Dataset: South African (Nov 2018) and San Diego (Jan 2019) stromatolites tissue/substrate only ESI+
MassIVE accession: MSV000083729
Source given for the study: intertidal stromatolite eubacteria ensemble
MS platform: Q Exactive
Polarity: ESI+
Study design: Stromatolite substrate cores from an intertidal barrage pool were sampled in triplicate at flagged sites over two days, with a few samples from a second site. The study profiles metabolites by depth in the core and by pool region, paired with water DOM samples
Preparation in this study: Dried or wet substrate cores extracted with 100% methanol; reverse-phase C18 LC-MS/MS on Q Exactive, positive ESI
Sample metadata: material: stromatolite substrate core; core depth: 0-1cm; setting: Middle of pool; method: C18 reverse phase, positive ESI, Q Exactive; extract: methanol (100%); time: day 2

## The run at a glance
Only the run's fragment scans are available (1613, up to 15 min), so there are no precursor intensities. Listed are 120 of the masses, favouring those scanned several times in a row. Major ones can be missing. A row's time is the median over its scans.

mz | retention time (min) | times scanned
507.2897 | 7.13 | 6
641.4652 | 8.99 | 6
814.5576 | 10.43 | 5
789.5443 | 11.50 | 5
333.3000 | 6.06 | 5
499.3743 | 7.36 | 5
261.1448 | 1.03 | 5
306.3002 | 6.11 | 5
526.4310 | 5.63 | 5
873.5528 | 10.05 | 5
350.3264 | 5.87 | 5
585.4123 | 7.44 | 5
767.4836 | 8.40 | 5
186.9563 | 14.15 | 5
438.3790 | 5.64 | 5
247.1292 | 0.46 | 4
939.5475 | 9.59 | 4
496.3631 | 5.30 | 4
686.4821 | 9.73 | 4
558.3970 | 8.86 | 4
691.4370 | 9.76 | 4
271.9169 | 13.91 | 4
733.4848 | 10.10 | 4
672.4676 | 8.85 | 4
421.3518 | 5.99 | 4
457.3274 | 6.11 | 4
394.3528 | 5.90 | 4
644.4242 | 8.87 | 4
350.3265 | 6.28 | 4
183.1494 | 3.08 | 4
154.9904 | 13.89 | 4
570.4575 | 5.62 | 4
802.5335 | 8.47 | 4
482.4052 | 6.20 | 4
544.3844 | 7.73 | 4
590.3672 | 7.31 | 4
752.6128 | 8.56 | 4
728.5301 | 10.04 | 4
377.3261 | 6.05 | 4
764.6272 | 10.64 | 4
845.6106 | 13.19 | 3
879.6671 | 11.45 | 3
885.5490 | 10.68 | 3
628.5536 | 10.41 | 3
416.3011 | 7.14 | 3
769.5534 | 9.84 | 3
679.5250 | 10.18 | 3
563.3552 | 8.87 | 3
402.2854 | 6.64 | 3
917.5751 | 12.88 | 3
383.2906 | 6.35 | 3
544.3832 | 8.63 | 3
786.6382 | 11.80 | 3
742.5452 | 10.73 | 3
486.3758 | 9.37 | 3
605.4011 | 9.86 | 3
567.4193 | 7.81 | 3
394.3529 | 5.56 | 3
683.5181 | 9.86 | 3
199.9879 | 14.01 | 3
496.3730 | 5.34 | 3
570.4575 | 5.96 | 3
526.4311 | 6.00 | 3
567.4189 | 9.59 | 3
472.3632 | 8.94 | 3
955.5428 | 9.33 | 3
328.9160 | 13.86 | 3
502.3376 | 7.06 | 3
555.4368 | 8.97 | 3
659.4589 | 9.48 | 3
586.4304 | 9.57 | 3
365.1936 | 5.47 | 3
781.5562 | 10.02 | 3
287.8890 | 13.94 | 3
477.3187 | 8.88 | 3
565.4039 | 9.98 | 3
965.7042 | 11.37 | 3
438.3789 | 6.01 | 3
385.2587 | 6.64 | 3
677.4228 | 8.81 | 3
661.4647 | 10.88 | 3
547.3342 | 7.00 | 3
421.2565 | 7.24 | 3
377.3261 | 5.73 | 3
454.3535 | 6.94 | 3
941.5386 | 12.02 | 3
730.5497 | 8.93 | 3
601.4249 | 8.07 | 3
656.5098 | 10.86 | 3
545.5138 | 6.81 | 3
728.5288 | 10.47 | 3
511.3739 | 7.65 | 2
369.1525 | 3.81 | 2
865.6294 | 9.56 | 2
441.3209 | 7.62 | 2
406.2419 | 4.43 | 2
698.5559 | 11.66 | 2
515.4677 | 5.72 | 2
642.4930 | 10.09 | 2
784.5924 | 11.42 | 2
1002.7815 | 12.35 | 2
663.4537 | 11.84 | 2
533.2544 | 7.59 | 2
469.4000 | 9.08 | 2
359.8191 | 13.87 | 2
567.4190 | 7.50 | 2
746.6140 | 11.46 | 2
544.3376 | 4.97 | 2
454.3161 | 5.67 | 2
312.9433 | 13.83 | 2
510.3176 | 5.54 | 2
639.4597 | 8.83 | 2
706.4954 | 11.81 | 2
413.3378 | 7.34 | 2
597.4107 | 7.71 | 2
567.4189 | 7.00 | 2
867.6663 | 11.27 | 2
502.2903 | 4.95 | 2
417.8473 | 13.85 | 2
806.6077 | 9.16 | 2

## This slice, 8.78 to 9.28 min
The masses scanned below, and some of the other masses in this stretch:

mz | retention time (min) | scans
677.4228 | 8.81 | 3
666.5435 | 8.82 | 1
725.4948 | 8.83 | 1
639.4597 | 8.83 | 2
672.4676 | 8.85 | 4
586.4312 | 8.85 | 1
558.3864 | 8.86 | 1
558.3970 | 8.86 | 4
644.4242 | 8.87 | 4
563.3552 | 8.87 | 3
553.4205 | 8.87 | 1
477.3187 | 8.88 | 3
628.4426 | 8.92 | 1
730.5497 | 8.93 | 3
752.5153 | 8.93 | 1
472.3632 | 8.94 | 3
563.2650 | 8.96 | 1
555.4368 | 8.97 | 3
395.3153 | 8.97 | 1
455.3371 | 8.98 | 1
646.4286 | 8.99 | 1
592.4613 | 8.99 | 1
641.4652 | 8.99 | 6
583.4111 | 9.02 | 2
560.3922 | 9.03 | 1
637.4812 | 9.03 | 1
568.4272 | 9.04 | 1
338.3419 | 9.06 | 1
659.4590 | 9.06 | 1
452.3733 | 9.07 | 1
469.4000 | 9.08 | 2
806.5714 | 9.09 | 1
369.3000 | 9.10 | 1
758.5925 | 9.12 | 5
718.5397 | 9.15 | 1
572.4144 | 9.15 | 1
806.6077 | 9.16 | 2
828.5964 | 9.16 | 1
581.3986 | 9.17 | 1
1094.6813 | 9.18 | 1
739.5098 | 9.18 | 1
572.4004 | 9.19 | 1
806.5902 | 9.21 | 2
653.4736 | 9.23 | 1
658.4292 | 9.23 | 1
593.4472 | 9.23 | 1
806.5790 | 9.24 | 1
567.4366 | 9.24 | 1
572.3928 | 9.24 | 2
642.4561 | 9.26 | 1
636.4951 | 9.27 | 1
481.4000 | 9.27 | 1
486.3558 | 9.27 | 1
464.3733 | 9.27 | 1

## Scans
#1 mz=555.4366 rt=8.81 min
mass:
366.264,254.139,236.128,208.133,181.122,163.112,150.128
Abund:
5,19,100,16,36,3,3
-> Tentative formulas, best first: C31H59N2O6+ 0.60. Under C31H59N2O6+: peaks explained: 366.264 C21H36NO4+, 254.139 C13H20NO4+, 236.128 C13H18NO3+, 208.133 C12H18NO2+, 181.122 C11H17O2+. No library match.

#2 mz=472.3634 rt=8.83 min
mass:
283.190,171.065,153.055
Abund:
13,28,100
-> Tentative composition C26H50NO6+.
Fragment ions:
  283.190: C16H27O4+
  171.065: C8H11O4+
  153.055: C8H9O3+

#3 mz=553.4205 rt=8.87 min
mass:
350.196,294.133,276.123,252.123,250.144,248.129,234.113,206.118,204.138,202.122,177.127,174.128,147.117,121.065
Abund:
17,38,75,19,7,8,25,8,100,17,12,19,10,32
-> Small ions: 174.128 C12H16N+, 147.117 C11H15+. Tentative formulas, best first: C31H57N2O6+ 0.42. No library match.

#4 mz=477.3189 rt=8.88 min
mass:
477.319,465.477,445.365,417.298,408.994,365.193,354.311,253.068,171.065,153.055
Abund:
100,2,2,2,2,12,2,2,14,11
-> Likely formula C26H46O6 ([M+Na]+, ion C26H46NaO6+).
Fragment ions:
  477.319: C26H46NaO6+ precursor
  417.298: C24H42NaO4+ (loss of C2H4O2)
  365.193: C18H30NaO6+
  253.068: C10H14NaO6+
  171.065: C8H11O4+
  153.055: C8H9O3+

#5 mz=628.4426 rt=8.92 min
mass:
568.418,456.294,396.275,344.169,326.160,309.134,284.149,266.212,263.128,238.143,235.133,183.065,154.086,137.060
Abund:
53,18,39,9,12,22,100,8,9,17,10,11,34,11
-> Likely formula C34H61NO9 ([M+H]+, ion C34H62NO9+).
Fragment ions:
  568.418: C32H58NO7+ (loss of C2H4O2)
  456.294: C24H42NO7+
  396.275: C22H38NO5+
  344.169: C16H26NO7+
  326.160: C16H24NO6+
  309.134: C16H21O6+
  284.149: C14H22NO5+
  266.212: C16H28NO2+
  263.128: C15H19O4+
  238.143: C13H20NO3+
  235.133: C14H19O3+
  183.065: C9H11O4+
  154.086: C8H12NO2+
  137.060: C8H9O2+

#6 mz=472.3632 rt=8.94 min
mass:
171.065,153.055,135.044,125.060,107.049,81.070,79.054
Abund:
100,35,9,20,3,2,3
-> Elutes with scan 4, and together they fit one molecule, C26H46O6, as [M+Na]+ there and [M+NH4]+ here. That would make the ion C26H50NO6+.
Fragment ions:
  171.065: C8H11O4+
  153.055: C8H9O3+
  135.044: C8H7O2+
  125.060: C7H9O2+

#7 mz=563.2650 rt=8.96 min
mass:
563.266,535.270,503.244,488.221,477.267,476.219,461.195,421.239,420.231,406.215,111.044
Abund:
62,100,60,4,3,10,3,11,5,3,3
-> Tentative composition C34H35N4O4+. Class: Tetrapyrroles and derivatives.
Fragment ions:
  563.266: C34H35N4O4+ precursor
  535.270: C33H35N4O3+ (loss of CO)
  503.244: C32H31N4O2+ (loss of C2H4O2)
  488.221: C33H30NO3+ (loss of CH5N3O)
  476.219: C32H30NO3+ (loss of C2H5N3O)
  420.231: C30H30NO+
Candidates for C34H34N4O4 [M+H]+, with the chance of each:
  C=CC1=C(C)c2cc3[nH]c(cc4nc(cc5[nH]c(cc1n2)c(C)c5CCC(=O)O)C(CCOC=O)=C4C)c(C)c3C=C: 20%
  not listed: 80%

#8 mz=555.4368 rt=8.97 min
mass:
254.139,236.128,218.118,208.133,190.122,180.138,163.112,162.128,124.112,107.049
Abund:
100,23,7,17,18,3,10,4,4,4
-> Tentative composition C31H59N2O6+.
Fragment ions:
  254.139: C13H20NO4+
  236.128: C13H18NO3+
  218.118: C13H16NO2+
  208.133: C12H18NO2+
  190.122: C12H16NO+
  163.112: C11H15O+
  162.128: C11H16N+
  107.049: C7H7O+

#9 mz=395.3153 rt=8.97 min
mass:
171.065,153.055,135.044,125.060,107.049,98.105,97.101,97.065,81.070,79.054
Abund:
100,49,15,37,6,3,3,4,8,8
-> Likely formula C24H42O4 ([M+H]+, ion C24H43O4+).
Fragment ions:
  171.065: C8H11O4+
  153.055: C8H9O3+
  135.044: C8H7O2+
  125.060: C7H9O2+
  107.049: C7H7O+
  81.070: C6H9+
  79.054: C6H7+

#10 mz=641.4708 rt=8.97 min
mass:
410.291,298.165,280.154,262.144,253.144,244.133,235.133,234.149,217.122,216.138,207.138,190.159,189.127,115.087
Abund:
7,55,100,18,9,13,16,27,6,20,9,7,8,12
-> Tentative composition C35H65N2O8+. This ion alone may not settle the call.
Fragment ions:
  410.291: C23H40NO5+
  298.165: C15H24NO5+
  280.154: C15H22NO4+
  262.144: C15H20NO3+
  253.144: C14H21O4+
  244.133: C15H18NO2+
  235.133: C14H19O3+
  234.149: C14H20NO2+
  217.122: C14H17O2+
  216.138: C14H18NO+
  207.138: C13H19O2+
  190.159: C13H20N+
  189.127: C13H17O+
  115.087: C5H11N2O+

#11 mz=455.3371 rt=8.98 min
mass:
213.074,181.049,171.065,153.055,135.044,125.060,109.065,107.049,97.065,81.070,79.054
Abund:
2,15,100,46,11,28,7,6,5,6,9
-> Tentative composition C26H47O6+. This ion alone may not settle the call.
Fragment ions:
  181.049: C9H9O4+
  171.065: C8H11O4+
  153.055: C8H9O3+
  135.044: C8H7O2+
  125.060: C7H9O2+
  109.065: C7H9O+
  107.049: C7H7O+
  97.065: C6H9O+
  81.070: C6H9+
  79.054: C6H7+

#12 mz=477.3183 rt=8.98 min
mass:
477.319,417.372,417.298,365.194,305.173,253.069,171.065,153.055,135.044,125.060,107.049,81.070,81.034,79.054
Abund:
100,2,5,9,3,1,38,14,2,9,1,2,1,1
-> Likely formula C26H46O6 ([M+Na]+, ion C26H46NaO6+).
Fragment ions:
  477.319: C26H46NaO6+ precursor
  417.298: C24H42NaO4+ (loss of C2H4O2)
  365.194: C18H30NaO6+
  305.173: C16H26NaO4+
  171.065: C8H11O4+
  153.055: C8H9O3+
  135.044: C8H7O2+
  125.060: C7H9O2+
  81.070: C6H9+
Candidates for C26H46O6 [M+Na]+, with the chance of each:
  CCCCC(CC)COC(=O)C1CCC(OC(C)=O)CC1C(=O)OCC(CC)CCCC (in silico): 6%
  CCCCC(CC)COC(=O)C1CC(OC(C)=O)CC(C(=O)OCC(CC)CCCC)C1 (in silico): 4%
  not listed: 90%

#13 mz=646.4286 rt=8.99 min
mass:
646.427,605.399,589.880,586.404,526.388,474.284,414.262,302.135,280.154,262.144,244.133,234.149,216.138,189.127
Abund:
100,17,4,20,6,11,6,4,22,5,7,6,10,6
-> Likely formula C35H61NO8 ([M+Na]+, ion C35H61NNaO8+).
Fragment ions:
  646.427: C35H61NNaO8+ precursor
  605.399: C33H58NaO8+ (loss of C2H3N)
  474.284: C25H41NNaO6+
  414.262: C23H37NNaO4+
  302.135: C15H21NNaO4+
  280.154: C15H22NO4+
  262.144: C15H20NO3+
  244.133: C15H18NO2+
  234.149: C14H20NO2+
  216.138: C14H18NO+
  189.127: C13H17O+

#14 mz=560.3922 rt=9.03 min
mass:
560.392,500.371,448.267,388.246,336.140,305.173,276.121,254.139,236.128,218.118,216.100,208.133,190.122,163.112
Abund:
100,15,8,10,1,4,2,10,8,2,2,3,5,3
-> Likely formula C31H55NO6 ([M+Na]+, ion C31H55NNaO6+). Class: Fatty Acyls. This scan alone may not settle the call.
Fragment ions:
  560.392: C31H55NNaO6+ precursor
  500.371: C29H51NNaO4+ (loss of C2H4O2)
  448.267: C23H39NNaO6+
  388.246: C21H35NNaO4+
  336.140: C15H23NNaO6+
  276.121: C13H19NNaO4+
  254.139: C13H20NO4+
  236.128: C13H18NO3+
  218.118: C13H16NO2+
  216.100: C11H15NNaO2+
  208.133: C12H18NO2+
  190.122: C12H16NO+
  163.112: C11H15O+

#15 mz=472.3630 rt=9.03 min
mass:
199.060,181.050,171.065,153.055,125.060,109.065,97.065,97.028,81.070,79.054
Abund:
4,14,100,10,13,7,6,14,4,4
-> Elutes with scan 4, and the two masses fit one molecule, C26H46O6, as [M+Na]+ there and [M+NH4]+ here. So this ion is probably C26H50NO6+.
Fragment ions:
  199.060: C9H11O5+
  181.050: C9H9O4+
  171.065: C8H11O4+
  153.055: C8H9O3+
  125.060: C7H9O2+
  109.065: C7H9O+
  97.065: C6H9O+
  97.028: C5H5O2+
  79.054: C6H7+

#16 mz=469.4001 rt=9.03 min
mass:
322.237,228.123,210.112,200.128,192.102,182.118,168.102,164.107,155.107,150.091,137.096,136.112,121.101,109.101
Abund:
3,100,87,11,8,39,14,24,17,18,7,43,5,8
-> Tentative composition C27H53N2O4+. This ion alone may not settle the call.
Fragment ions:
  228.123: C11H18NO4+
  210.112: C11H16NO3+
  200.128: C10H18NO3+
  192.102: C11H14NO2+
  182.118: C10H16NO2+
  168.102: C9H14NO2+
  164.107: C10H14NO+
  155.107: C9H15O2+
  150.091: C9H12NO+
  137.096: C9H13O+
  136.112: C9H14N+
  121.101: C9H13+
  109.101: C8H13+

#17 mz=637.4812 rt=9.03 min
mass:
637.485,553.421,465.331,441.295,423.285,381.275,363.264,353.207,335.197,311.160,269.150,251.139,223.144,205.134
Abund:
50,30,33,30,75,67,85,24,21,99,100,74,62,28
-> Tentative formulas, best first: C36H65N2O7+ 0.10. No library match.

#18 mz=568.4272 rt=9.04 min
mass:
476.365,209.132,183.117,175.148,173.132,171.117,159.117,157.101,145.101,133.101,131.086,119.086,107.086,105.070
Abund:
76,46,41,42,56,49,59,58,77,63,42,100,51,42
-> Small ions: 173.132 C13H17+, 171.117 C13H15+, 159.117 C12H15+, 157.101 C12H13+, 145.101 C11H13+, 133.101 C10H13+, 131.086 C10H11+, 119.086 C9H11+, 107.086 C8H11+, 105.070 C8H9+. Tentative formulas, best first: C36H59NO2P+ 0.09. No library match.

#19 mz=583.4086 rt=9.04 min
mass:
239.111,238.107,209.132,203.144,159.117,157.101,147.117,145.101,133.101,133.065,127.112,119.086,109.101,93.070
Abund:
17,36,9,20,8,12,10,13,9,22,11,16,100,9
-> Small ions: 159.117 C12H15+, 157.101 C12H13+, 147.117 C11H15+, 145.101 C11H13+, 133.101 C10H13+, 119.086 C9H11+, 109.101 C8H13+, 93.070 C7H9+. Tentative formulas, best first: C35H55N2O5+ 0.08. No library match.

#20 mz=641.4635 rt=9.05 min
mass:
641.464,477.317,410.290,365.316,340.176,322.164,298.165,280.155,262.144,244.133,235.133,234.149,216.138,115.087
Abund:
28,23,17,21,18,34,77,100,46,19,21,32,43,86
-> Small ions: 115.087 C5H11N2O+. No formula scored well. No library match.

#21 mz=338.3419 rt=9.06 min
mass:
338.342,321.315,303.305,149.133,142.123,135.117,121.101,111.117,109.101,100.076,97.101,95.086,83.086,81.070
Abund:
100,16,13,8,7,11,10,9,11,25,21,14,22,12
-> Likely formula C22H43NO ([M+H]+, ion C22H44NO+). Class: Fatty Acyls.
Fragment ions:
  338.342: C22H44NO+ precursor
  321.315: C22H41O+ (loss of NH3)
  303.305: C22H39+ (loss of H2O + NH3)
  149.133: C11H17+
  142.123: C8H16NO+
  135.117: C10H15+
  121.101: C9H13+
  111.117: C8H15+
  109.101: C8H13+
  100.076: C5H10NO+
  97.101: C7H13+
  95.086: C7H11+
  83.086: C6H11+
  81.070: C6H9+

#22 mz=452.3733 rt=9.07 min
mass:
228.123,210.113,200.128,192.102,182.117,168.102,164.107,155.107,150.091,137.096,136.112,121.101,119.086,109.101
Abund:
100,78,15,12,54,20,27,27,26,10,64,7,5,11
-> Tentative composition C27H50NO4+. Class: Fatty Acyls.
Fragment ions:
  228.123: C11H18NO4+
  210.113: C11H16NO3+
  200.128: C10H18NO3+
  192.102: C11H14NO2+
  182.117: C10H16NO2+
  168.102: C9H14NO2+
  164.107: C10H14NO+
  155.107: C9H15O2+
  150.091: C9H12NO+
  137.096: C9H13O+
  136.112: C9H14N+
  121.101: C9H13+
  119.086: C9H11+
  109.101: C8H13+

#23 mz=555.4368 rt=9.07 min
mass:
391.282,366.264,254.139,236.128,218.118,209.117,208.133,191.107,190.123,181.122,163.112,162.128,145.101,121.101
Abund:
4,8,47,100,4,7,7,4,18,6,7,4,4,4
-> Elutes with scan 14, and the two masses fit one molecule, C31H55NO6, as [M+Na]+ there and [M+NH4]+ here. That would make the ion C31H59N2O6+.
Fragment ions:
  391.282: C19H39N2O6+
  366.264: C21H36NO4+
  254.139: C13H20NO4+
  236.128: C13H18NO3+
  209.117: C12H17O3+
  208.133: C12H18NO2+
  190.123: C12H16NO+
  181.122: C11H17O2+
  163.112: C11H15O+

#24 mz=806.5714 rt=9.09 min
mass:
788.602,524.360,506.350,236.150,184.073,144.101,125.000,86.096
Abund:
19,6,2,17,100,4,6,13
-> phosphatidylcholine; PC 38:6; C46H80NO8P; [M+H]+. Only the total of carbons and double bonds is known.
Fragment ions:
  236.150: C10H22NO5+
  184.073: C5H15NO4P+
  144.101: C7H14NO2+
  125.000: C2H6O4P+
  86.096: C5H12N+

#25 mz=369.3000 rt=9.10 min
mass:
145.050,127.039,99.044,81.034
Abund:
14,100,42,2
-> Likely formula C22H40O4 ([M+H]+, ion C22H41O4+). Class: Fatty Acyls.
Fragment ions:
  145.050: C6H9O4+
  127.039: C6H7O3+
  99.044: C5H7O2+

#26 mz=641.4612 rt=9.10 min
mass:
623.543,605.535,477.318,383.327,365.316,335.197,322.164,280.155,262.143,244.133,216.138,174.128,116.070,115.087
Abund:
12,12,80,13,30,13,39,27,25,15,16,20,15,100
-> Small ions: 174.128 C12H16N+, 116.070 C5H10NO2+, 115.087 C5H11N2O+. No formula scored well. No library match.

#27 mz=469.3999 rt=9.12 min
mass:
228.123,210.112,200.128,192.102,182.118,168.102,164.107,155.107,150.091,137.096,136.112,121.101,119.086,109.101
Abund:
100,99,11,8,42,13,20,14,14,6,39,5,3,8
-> Tentative composition C27H53N2O4+. This ion alone may not settle the call.
Fragment ions:
  228.123: C11H18NO4+
  210.112: C11H16NO3+
  200.128: C10H18NO3+
  192.102: C11H14NO2+
  182.118: C10H16NO2+
  168.102: C9H14NO2+
  164.107: C10H14NO+
  155.107: C9H15O2+
  150.091: C9H12NO+
  137.096: C9H13O+
  136.112: C9H14N+
  121.101: C9H13+
  109.101: C8H13+

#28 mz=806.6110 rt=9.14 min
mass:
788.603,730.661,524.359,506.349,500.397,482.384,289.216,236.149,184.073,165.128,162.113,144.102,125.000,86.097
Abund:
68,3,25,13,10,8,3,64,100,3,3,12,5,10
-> Losses from the precursor: H2O to 788.603. Small ions: 86.097 C5H12N+. No formula scored well. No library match.

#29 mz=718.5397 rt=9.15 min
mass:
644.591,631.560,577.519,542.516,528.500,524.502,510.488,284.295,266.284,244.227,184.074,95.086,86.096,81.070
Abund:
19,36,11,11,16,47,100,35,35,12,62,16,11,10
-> Tentative composition C39H77NO8P+. This scan alone may not settle the call.
Fragment ions:
  577.519: C37H69O4+
  542.516: C33H68NO4+
  528.500: C32H66NO4+
  524.502: C33H66NO3+
  510.488: C32H64NO3+
  284.295: C18H38NO+
  266.284: C18H36N+
  244.227: C14H30NO2+
  184.074: C5H15NO4P+
  95.086: C7H11+
  86.096: C5H12N+
  81.070: C6H9+

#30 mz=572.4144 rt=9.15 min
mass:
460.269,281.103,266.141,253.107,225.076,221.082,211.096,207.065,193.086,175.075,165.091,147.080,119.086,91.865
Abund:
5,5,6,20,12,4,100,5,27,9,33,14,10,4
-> Small ions: 119.086 C9H11+. Tentative formulas, best first: C31H58NO8+ 0.35. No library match.

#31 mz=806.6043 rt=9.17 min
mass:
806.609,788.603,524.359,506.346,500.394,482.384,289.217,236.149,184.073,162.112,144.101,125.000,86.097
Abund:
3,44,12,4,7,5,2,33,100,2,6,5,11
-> Level 4: C47H85NO7P+.
Fragment ions:
  806.609: C47H85NO7P+ precursor
  184.073: C5H15NO4P+
  144.101: C7H14NO2+
  125.000: C2H6O4P+
  86.097: C5H12N+

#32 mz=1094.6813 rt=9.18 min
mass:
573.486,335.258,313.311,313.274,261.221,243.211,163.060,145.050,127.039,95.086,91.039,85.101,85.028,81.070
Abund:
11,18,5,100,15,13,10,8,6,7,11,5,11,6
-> Small ions: 95.086 C7H11+, 91.039 C3H7O3+, 85.101 C6H13+, 85.028 C4H5O2+, 81.070 C6H9+. No formula scored well. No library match.

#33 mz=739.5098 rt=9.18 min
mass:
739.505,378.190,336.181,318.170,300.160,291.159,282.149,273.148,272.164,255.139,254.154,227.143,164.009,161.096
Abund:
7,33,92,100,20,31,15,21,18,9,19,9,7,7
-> Tentative formulas, best first: C40H71N2O10+ 0.12. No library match.

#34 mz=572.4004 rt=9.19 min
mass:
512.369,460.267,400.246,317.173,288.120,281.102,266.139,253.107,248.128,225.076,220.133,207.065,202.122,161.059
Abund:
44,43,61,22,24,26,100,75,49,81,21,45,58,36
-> No formula scored well. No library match.

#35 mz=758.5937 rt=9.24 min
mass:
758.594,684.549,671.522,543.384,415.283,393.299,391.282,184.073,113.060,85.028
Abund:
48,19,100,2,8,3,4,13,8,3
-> No formula scored well. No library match. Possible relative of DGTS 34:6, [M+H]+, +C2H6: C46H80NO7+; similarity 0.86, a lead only.

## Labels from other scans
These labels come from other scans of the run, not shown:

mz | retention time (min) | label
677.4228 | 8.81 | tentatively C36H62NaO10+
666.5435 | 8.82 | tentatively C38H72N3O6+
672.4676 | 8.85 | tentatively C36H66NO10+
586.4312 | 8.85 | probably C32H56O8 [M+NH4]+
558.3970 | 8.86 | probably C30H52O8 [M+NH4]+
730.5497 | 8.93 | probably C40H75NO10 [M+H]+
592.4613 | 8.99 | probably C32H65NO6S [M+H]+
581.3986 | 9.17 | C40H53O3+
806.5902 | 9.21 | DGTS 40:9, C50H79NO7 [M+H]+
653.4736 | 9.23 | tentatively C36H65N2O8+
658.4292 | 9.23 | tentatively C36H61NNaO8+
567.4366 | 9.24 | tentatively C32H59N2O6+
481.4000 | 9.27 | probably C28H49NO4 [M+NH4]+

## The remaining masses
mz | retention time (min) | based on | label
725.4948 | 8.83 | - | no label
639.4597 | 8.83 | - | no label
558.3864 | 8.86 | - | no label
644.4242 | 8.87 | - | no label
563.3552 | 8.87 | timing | probably [M+Na]+ of the molecule that gives 558.3970 (C30H52O8)
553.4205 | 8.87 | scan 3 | no label
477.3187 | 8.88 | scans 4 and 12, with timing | probably [M+Na]+ of the molecule that gives 472.3632 (C26H46O6)
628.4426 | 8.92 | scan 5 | probably C34H61NO9 [M+H]+
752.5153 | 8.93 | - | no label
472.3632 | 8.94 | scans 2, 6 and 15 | probably C26H46O6 [M+NH4]+
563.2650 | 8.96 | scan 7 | tentatively C34H35N4O4+
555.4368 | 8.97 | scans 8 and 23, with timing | probably [M+NH4]+ of the molecule that gives 560.3922 (C31H55NO6)
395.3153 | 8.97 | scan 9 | probably C24H42O4 [M+H]+
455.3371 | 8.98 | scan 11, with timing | probably [M+H]+ of the molecule that gives 472.3632 (C26H46O6)
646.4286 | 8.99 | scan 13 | probably C35H61NO8 [M+Na]+
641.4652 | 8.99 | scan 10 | tentatively C35H65N2O8+
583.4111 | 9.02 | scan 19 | no label
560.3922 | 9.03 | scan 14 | probably C31H55NO6 [M+Na]+
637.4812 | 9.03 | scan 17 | no label
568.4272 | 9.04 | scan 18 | no label
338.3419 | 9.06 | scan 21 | probably C22H43NO [M+H]+
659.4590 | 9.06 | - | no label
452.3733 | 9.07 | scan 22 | tentatively C27H50NO4+
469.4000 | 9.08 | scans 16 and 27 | tentatively C27H53N2O4+
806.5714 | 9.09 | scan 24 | PC 38:6, C46H80NO8P [M+H]+
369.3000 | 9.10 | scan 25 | probably C22H40O4 [M+H]+
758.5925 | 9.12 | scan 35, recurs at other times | no label (perhaps background, or a peak's tail)
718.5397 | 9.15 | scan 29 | tentatively C39H77NO8P+
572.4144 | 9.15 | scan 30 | no label
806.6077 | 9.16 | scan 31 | C47H85NO7P+
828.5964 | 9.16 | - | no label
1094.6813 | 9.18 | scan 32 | no label
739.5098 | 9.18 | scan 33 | no label
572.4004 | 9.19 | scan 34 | no label
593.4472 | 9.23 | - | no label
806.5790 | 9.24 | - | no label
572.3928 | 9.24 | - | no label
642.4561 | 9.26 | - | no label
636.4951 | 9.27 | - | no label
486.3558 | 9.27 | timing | probably [M+Na]+ of the molecule that gives 481.4000 (C28H49NO4)
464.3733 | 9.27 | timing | probably [M+H]+ of the molecule that gives 481.4000 (C28H49NO4)

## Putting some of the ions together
- At 8.86 min, 2 masses probably come from one molecule, C30H52O8: 558.3970 [M+NH4]+ and 563.3552 [M+Na]+.
- At 8.94 min, 3 masses probably come from one molecule, C26H46O6: 472.3632 [M+NH4]+, 455.3371 [M+H]+ and 477.3187 [M+Na]+.
- At 9.03 min, 2 masses probably come from one molecule, C31H55NO6: 560.3922 [M+Na]+ and 555.4368 [M+NH4]+.
- At 9.27 min, 3 masses probably come from one molecule, C28H49NO4: 481.4000 [M+NH4]+, 464.3733 [M+H]+ and 486.3558 [M+Na]+.